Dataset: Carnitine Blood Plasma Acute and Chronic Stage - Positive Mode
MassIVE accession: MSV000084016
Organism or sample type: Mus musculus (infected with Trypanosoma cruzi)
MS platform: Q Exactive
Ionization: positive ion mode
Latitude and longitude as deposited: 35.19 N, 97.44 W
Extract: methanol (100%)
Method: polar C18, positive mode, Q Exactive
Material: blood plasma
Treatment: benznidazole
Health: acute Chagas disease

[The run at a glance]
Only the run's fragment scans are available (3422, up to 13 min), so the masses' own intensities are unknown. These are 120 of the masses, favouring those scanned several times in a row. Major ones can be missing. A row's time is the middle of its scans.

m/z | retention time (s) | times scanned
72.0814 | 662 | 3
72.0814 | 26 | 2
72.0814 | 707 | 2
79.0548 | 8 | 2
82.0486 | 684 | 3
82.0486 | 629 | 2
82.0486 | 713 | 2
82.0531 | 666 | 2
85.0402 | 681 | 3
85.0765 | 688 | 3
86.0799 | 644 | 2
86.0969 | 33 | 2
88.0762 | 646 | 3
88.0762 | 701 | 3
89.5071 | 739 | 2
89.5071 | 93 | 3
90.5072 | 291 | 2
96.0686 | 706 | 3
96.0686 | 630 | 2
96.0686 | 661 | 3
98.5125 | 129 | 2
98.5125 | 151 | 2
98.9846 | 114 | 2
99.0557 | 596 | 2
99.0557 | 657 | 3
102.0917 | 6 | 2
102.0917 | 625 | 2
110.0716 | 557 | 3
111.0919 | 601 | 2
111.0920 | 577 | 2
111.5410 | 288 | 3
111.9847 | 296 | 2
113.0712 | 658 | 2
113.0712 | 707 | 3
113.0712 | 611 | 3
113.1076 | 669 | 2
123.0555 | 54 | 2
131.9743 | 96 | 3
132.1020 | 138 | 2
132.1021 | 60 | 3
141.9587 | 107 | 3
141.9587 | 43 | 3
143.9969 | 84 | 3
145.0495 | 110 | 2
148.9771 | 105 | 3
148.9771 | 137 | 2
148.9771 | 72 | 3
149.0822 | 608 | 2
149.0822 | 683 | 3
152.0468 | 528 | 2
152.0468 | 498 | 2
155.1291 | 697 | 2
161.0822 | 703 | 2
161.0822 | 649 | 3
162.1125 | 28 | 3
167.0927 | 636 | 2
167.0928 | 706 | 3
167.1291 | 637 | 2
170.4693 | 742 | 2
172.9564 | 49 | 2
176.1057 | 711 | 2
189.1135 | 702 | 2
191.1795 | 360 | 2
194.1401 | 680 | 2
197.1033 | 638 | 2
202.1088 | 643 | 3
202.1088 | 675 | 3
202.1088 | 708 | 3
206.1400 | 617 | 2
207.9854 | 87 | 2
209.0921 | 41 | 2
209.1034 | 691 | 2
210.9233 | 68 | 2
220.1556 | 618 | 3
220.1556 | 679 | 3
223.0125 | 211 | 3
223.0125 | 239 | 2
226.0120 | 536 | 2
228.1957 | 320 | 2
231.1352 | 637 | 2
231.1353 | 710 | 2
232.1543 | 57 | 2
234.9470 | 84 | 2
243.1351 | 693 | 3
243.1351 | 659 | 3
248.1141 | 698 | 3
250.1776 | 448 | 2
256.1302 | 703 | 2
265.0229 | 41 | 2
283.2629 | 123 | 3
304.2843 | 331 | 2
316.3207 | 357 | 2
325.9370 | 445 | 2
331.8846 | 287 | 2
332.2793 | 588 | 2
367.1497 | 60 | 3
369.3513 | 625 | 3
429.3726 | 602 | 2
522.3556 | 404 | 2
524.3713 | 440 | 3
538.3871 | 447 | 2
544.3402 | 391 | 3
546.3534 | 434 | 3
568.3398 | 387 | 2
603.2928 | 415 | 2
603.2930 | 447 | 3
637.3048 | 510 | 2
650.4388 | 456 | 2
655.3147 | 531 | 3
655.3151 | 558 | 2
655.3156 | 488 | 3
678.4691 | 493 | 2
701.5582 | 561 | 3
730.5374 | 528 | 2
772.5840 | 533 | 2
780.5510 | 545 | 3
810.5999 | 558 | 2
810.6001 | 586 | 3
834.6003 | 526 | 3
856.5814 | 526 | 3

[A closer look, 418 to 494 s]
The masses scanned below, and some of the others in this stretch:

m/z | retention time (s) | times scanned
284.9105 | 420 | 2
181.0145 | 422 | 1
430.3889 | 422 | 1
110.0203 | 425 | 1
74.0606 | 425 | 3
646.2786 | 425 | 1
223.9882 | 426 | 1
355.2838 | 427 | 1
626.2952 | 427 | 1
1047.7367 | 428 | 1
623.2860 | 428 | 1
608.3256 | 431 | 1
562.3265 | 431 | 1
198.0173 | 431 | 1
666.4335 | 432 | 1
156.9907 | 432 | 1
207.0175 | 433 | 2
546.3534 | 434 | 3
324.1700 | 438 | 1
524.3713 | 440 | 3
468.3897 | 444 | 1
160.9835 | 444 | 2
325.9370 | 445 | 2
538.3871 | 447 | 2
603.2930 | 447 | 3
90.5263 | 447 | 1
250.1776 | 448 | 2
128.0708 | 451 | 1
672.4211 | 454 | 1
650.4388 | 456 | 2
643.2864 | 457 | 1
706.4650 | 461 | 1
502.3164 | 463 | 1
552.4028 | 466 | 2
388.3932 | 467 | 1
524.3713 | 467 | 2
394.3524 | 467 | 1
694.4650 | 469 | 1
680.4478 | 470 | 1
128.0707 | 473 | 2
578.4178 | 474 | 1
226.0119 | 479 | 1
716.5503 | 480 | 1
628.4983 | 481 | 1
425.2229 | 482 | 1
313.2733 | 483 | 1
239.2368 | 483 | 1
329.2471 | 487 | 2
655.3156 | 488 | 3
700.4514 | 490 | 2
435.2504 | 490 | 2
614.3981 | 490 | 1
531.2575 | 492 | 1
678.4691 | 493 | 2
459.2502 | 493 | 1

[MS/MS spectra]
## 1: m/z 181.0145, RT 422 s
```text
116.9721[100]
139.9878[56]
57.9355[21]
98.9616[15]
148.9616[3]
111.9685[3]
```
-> Likely inorganic or metal-containing ion.

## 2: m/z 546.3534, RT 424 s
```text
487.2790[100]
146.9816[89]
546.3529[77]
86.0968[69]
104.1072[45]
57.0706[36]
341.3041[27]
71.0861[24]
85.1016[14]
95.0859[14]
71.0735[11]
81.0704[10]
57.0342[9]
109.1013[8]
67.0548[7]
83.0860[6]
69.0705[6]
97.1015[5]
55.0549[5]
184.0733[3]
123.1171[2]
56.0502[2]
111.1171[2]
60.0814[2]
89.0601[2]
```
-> C26H54NNaO7P+; most likely C26H54NO7P as [M+Na]+. No structure assigned.
Peak assignments: 546.3529 = precursor; 487.2790 = C23H45NaO7P+ (C3H9N lost); 146.9816 = C2H5NaO4P+; 109.1013 = C8H13+; 104.1072 = C5H14NO+; 97.1015 = C7H13+; 95.0859 = C7H11+; 86.0968 = C5H12N+; 85.1016 = C6H13+; 83.0860 = C6H11+; 81.0704 = C6H9+; 71.0861 = C5H11+; 69.0705 = C5H9+; 67.0548 = C5H7+; 57.0706 = C4H9+; 57.0342 = C3H5O+; 55.0549 = C4H7+

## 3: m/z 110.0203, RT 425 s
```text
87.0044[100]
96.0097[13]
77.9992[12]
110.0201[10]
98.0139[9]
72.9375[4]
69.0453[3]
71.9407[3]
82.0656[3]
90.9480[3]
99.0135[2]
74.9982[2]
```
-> Likely inorganic or metal-containing ion. A better scan would help confirm this.

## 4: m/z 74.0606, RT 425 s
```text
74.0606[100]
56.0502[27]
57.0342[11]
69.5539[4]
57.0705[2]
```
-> Ion formula probably C3H8NO+.
Possible structures for C3H7NO [M+H]+ (probability): 2-aminoprop-2-en-1-ol, C=C(N)CO: 0.15; N-Methylacetamide, CNC(C)=O: 0.11; Propanamide, CCC(N)=O: 0.09; 3-aminoprop-2-en-1-ol, NC=CCO: 0.08; Aminoacetone, CC(=O)CN: 0.07; not listed: 0.50
Peak assignments: 74.0606 = precursor; 57.0342 = C3H5O+ (NH3 lost); 56.0502 = C3H6N+ (H2O lost)

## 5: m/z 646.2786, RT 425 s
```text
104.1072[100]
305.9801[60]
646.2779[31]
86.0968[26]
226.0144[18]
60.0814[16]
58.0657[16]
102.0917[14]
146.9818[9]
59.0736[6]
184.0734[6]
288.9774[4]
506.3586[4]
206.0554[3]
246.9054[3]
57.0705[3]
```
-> Low-mass fragments fit 104.1072 C5H14NO+, 102.0917 C5H12NO+, 86.0968 C5H12N+, 60.0814 C3H10N+, 58.0657 C3H8N+. Commonly read as 104.1072 (choline), though other structures fit.

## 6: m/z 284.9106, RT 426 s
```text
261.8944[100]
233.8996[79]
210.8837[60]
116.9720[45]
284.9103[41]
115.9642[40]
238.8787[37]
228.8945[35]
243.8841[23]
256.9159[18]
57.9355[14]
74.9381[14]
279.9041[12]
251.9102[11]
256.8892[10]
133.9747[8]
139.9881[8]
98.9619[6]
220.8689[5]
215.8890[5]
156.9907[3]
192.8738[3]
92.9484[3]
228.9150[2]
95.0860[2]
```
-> Likely inorganic or metal-containing ion.

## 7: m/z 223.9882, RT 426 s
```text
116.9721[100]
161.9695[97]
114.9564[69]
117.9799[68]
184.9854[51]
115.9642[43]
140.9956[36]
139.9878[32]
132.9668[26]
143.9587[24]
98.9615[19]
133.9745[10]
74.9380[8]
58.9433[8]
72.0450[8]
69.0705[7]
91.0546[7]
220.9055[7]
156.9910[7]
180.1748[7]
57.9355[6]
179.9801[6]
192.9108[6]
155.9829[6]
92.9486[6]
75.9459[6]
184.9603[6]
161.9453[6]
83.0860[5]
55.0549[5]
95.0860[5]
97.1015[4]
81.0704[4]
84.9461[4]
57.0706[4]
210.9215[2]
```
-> Likely inorganic or metal-containing ion.

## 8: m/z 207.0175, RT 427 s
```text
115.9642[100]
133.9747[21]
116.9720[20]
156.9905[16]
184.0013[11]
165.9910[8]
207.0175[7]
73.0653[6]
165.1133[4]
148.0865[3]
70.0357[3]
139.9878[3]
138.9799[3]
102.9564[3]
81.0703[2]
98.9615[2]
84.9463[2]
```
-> Likely inorganic or metal-containing ion.

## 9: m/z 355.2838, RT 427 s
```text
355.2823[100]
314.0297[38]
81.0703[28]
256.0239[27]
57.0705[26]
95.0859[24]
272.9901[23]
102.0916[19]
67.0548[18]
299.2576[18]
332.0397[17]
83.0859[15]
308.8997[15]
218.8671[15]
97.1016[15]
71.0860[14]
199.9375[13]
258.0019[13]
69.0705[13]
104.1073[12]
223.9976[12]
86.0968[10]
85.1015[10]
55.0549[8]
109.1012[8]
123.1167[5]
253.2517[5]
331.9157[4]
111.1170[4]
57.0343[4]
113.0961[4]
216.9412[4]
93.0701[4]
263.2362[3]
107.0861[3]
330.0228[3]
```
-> Low-mass fragments fit 123.1167 C9H15+, 113.0961 C7H13O+, 111.1170 C8H15+, 109.1012 C8H13+, 107.0861 C8H11+, 104.1073 C5H14NO+, 102.0916 C5H12NO+, 97.1016 C7H13+, 95.0859 C7H11+, 93.0701 C7H9+, 86.0968 C5H12N+, 85.1015 C6H13+, 83.0859 C6H11+, 81.0703 C6H9+, 71.0860 C5H11+, 69.0705 C5H9+, 67.0548 C5H7+, 57.0705 C4H9+, 57.0343 C3H5O+, 55.0549 C4H7+. Commonly read as 104.1073 (choline), though other structures fit.

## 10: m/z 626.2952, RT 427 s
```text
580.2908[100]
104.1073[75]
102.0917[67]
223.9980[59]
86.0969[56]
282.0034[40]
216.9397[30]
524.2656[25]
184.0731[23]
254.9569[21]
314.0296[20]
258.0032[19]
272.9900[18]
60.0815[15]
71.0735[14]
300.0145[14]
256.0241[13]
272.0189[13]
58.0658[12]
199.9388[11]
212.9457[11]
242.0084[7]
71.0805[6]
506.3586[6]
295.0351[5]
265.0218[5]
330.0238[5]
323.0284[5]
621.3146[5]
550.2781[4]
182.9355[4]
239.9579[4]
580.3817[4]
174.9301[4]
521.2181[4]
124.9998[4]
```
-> Formula candidates: C26H48N3O12S+, score 0.10. Neutral losses: CH2O2 to 580.2908. Low-mass fragments fit 104.1073 C5H14NO+, 102.0917 C5H12NO+, 86.0969 C5H12N+, 60.0815 C3H10N+, 58.0658 C3H8N+. Commonly read as 104.1073 (choline), though other structures fit.

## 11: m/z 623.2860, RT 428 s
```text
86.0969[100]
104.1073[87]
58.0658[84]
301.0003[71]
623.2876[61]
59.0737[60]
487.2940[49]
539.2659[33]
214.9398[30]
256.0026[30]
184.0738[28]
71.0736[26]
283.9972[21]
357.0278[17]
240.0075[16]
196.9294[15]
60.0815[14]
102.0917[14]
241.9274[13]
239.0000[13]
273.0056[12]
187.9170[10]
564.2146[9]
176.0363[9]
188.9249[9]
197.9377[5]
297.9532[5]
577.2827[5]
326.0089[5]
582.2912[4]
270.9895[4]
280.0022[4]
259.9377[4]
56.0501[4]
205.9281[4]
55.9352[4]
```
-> Low-mass fragments fit 104.1073 C5H14NO+, 102.0917 C5H12NO+, 86.0969 C5H12N+, 60.0815 C3H10N+, 58.0658 C3H8N+. Commonly read as 104.1073 (choline), though other structures fit.

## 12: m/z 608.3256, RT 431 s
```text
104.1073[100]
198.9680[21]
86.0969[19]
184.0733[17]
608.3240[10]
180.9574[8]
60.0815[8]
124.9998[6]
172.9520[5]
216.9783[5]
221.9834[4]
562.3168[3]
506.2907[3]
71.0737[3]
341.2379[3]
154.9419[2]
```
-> Low-mass fragments fit 104.1073 C5H14NO+, 86.0969 C5H12N+, 60.0815 C3H10N+. Commonly read as 104.1073 (choline), though other structures fit.

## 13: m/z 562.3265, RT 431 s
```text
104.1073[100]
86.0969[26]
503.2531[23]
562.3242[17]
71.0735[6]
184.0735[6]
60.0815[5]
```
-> Comes out with scan 2, and together they fit one molecule, C26H54NO7P, as [M+Na]+ there and [M+K]+ here. A weak lead: LPC 18:0, C26H54NO7P, [M+K]+.
Peak assignments: 562.3242 = precursor; 503.2531 = C23H45KO7P+ (C3H9N lost); 104.1073 = C5H14NO+; 86.0969 = C5H12N+; 60.0815 = C3H10N+

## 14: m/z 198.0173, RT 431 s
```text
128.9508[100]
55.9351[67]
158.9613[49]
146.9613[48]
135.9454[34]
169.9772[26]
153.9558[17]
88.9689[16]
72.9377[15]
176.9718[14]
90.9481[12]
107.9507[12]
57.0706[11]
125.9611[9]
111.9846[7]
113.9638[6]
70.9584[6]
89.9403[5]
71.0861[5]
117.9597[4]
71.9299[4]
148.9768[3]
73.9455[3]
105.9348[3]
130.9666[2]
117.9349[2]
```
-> Likely inorganic or metal-containing ion.

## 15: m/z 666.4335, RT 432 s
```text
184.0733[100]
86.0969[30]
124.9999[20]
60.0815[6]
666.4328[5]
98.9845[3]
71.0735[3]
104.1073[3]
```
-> A weak lead: PC 25:1;O2, C33H64NO10P, [M+H]+.
Peak assignments: 666.4328 = precursor; 184.0733 = C5H15NO4P+; 124.9999 = C2H6O4P+; 86.0969 = C5H12N+; 60.0815 = C3H10N+

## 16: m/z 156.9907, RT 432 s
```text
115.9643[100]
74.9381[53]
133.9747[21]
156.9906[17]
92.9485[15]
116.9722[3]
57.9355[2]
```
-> Likely inorganic or metal-containing ion.

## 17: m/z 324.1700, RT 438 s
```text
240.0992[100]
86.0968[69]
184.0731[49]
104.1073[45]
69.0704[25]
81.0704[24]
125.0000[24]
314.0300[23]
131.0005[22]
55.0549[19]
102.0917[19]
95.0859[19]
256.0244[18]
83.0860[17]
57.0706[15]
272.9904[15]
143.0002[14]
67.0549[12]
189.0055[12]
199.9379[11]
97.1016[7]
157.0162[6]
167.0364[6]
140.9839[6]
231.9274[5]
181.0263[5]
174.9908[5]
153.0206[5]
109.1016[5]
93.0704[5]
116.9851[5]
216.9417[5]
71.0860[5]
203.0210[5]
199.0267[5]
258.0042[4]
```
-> Likely metal adduct ion.

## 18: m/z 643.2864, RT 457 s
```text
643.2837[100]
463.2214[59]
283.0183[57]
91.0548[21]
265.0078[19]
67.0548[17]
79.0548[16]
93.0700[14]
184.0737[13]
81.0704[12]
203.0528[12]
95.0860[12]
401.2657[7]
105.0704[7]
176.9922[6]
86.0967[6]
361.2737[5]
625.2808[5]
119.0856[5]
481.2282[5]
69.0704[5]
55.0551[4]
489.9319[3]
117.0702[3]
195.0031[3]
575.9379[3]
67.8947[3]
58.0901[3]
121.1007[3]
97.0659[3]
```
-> Probably LPI 20:4, C29H49O12P, as [M+Na]+.
Peak assignments: 643.2837 = precursor; 463.2214 = C23H37NaO6P+; 203.0528 = C6H12NaO6+; 195.0031 = C3H9NaO6P+; 176.9922 = C3H7NaO5P+; 121.1007 = C9H13+; 119.0856 = C9H11+; 117.0702 = C9H9+; 105.0704 = C8H9+; 97.0659 = C6H9O+; 95.0860 = C7H11+; 93.0700 = C7H9+; 91.0548 = C7H7+; 81.0704 = C6H9+; 79.0548 = C6H7+; 69.0704 = C5H9+; 67.0548 = C5H7+; 55.0551 = C4H7+

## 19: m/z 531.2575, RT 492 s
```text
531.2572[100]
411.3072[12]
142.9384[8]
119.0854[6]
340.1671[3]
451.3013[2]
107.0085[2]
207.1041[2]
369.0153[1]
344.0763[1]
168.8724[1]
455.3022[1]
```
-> Neutral losses: SO3 to 451.3013. Low-mass fragments fit 119.0854 C9H11+.

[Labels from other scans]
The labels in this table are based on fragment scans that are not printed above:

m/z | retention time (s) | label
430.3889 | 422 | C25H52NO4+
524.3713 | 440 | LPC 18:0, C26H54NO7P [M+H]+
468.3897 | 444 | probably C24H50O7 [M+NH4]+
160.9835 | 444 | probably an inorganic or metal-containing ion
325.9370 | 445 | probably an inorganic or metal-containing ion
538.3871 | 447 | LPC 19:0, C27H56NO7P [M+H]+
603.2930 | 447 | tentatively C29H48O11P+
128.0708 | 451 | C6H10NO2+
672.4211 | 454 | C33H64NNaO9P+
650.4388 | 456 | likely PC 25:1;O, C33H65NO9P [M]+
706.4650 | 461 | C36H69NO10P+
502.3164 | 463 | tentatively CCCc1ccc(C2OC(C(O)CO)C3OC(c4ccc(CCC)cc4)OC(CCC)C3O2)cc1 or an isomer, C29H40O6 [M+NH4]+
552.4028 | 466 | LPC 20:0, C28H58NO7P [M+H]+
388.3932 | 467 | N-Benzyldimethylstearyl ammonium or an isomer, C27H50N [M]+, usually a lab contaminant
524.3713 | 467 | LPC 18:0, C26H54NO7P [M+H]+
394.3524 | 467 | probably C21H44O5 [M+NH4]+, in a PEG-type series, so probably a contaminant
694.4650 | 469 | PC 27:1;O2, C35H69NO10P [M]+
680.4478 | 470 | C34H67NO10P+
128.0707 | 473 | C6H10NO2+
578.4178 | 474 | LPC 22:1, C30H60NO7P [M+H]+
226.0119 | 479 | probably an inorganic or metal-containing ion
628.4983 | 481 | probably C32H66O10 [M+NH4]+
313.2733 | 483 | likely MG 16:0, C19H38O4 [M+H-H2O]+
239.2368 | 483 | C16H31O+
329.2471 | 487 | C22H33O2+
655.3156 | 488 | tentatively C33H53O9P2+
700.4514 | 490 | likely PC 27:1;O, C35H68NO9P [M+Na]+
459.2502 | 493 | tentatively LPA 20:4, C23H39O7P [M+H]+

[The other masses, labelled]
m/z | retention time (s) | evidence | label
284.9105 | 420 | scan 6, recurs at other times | probably an inorganic or metal-containing ion (perhaps background, or a peak's tail)
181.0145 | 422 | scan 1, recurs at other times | probably an inorganic or metal-containing ion (perhaps background, or a peak's tail)
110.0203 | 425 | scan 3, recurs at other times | probably an inorganic or metal-containing ion (perhaps background, or a peak's tail)
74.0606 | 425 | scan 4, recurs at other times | tentatively C3H8NO+ (perhaps background, or a peak's tail)
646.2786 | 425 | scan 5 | unknown
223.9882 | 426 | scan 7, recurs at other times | probably an inorganic or metal-containing ion (perhaps background, or a peak's tail)
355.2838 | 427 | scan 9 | unknown
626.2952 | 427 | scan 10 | unknown
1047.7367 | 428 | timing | probably [2M+H]+ of the molecule that gives 562.3265 (tentatively LPC 18:0)
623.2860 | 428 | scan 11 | unknown
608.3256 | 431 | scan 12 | unknown
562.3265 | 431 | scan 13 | tentatively LPC 18:0, C26H54NO7P [M+K]+
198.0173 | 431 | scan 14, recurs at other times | probably an inorganic or metal-containing ion (perhaps background, or a peak's tail)
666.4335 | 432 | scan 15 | tentatively PC 25:1;O2, C33H64NO10P [M+H]+
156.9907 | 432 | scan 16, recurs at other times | probably an inorganic or metal-containing ion (perhaps background, or a peak's tail)
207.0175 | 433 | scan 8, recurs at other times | probably an inorganic or metal-containing ion (perhaps background, or a peak's tail)
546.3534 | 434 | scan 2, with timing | probably [M+Na]+ of the molecule that gives 562.3265 (tentatively LPC 18:0)
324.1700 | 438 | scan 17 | probably a metal adduct ion
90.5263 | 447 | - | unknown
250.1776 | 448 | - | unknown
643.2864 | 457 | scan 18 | likely LPI 20:4, C29H49O12P [M+Na]+
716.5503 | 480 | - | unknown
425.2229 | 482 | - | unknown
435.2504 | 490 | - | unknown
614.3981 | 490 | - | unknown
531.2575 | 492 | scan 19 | unknown
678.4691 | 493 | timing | probably [M+H]+ of the molecule that gives 700.4514 (likely PC 27:1;O)

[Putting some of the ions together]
- At 431 s, 3 masses probably come from one molecule, tentatively LPC 18:0 (C26H54NO7P): 562.3265 [M+K]+, 546.3534 [M+Na]+ and 1047.7367 [2M+H]+.
- At 490 s, 2 masses probably come from one molecule, likely PC 27:1;O (C35H68NO9P): 700.4514 [M+Na]+ and 678.4691 [M+H]+.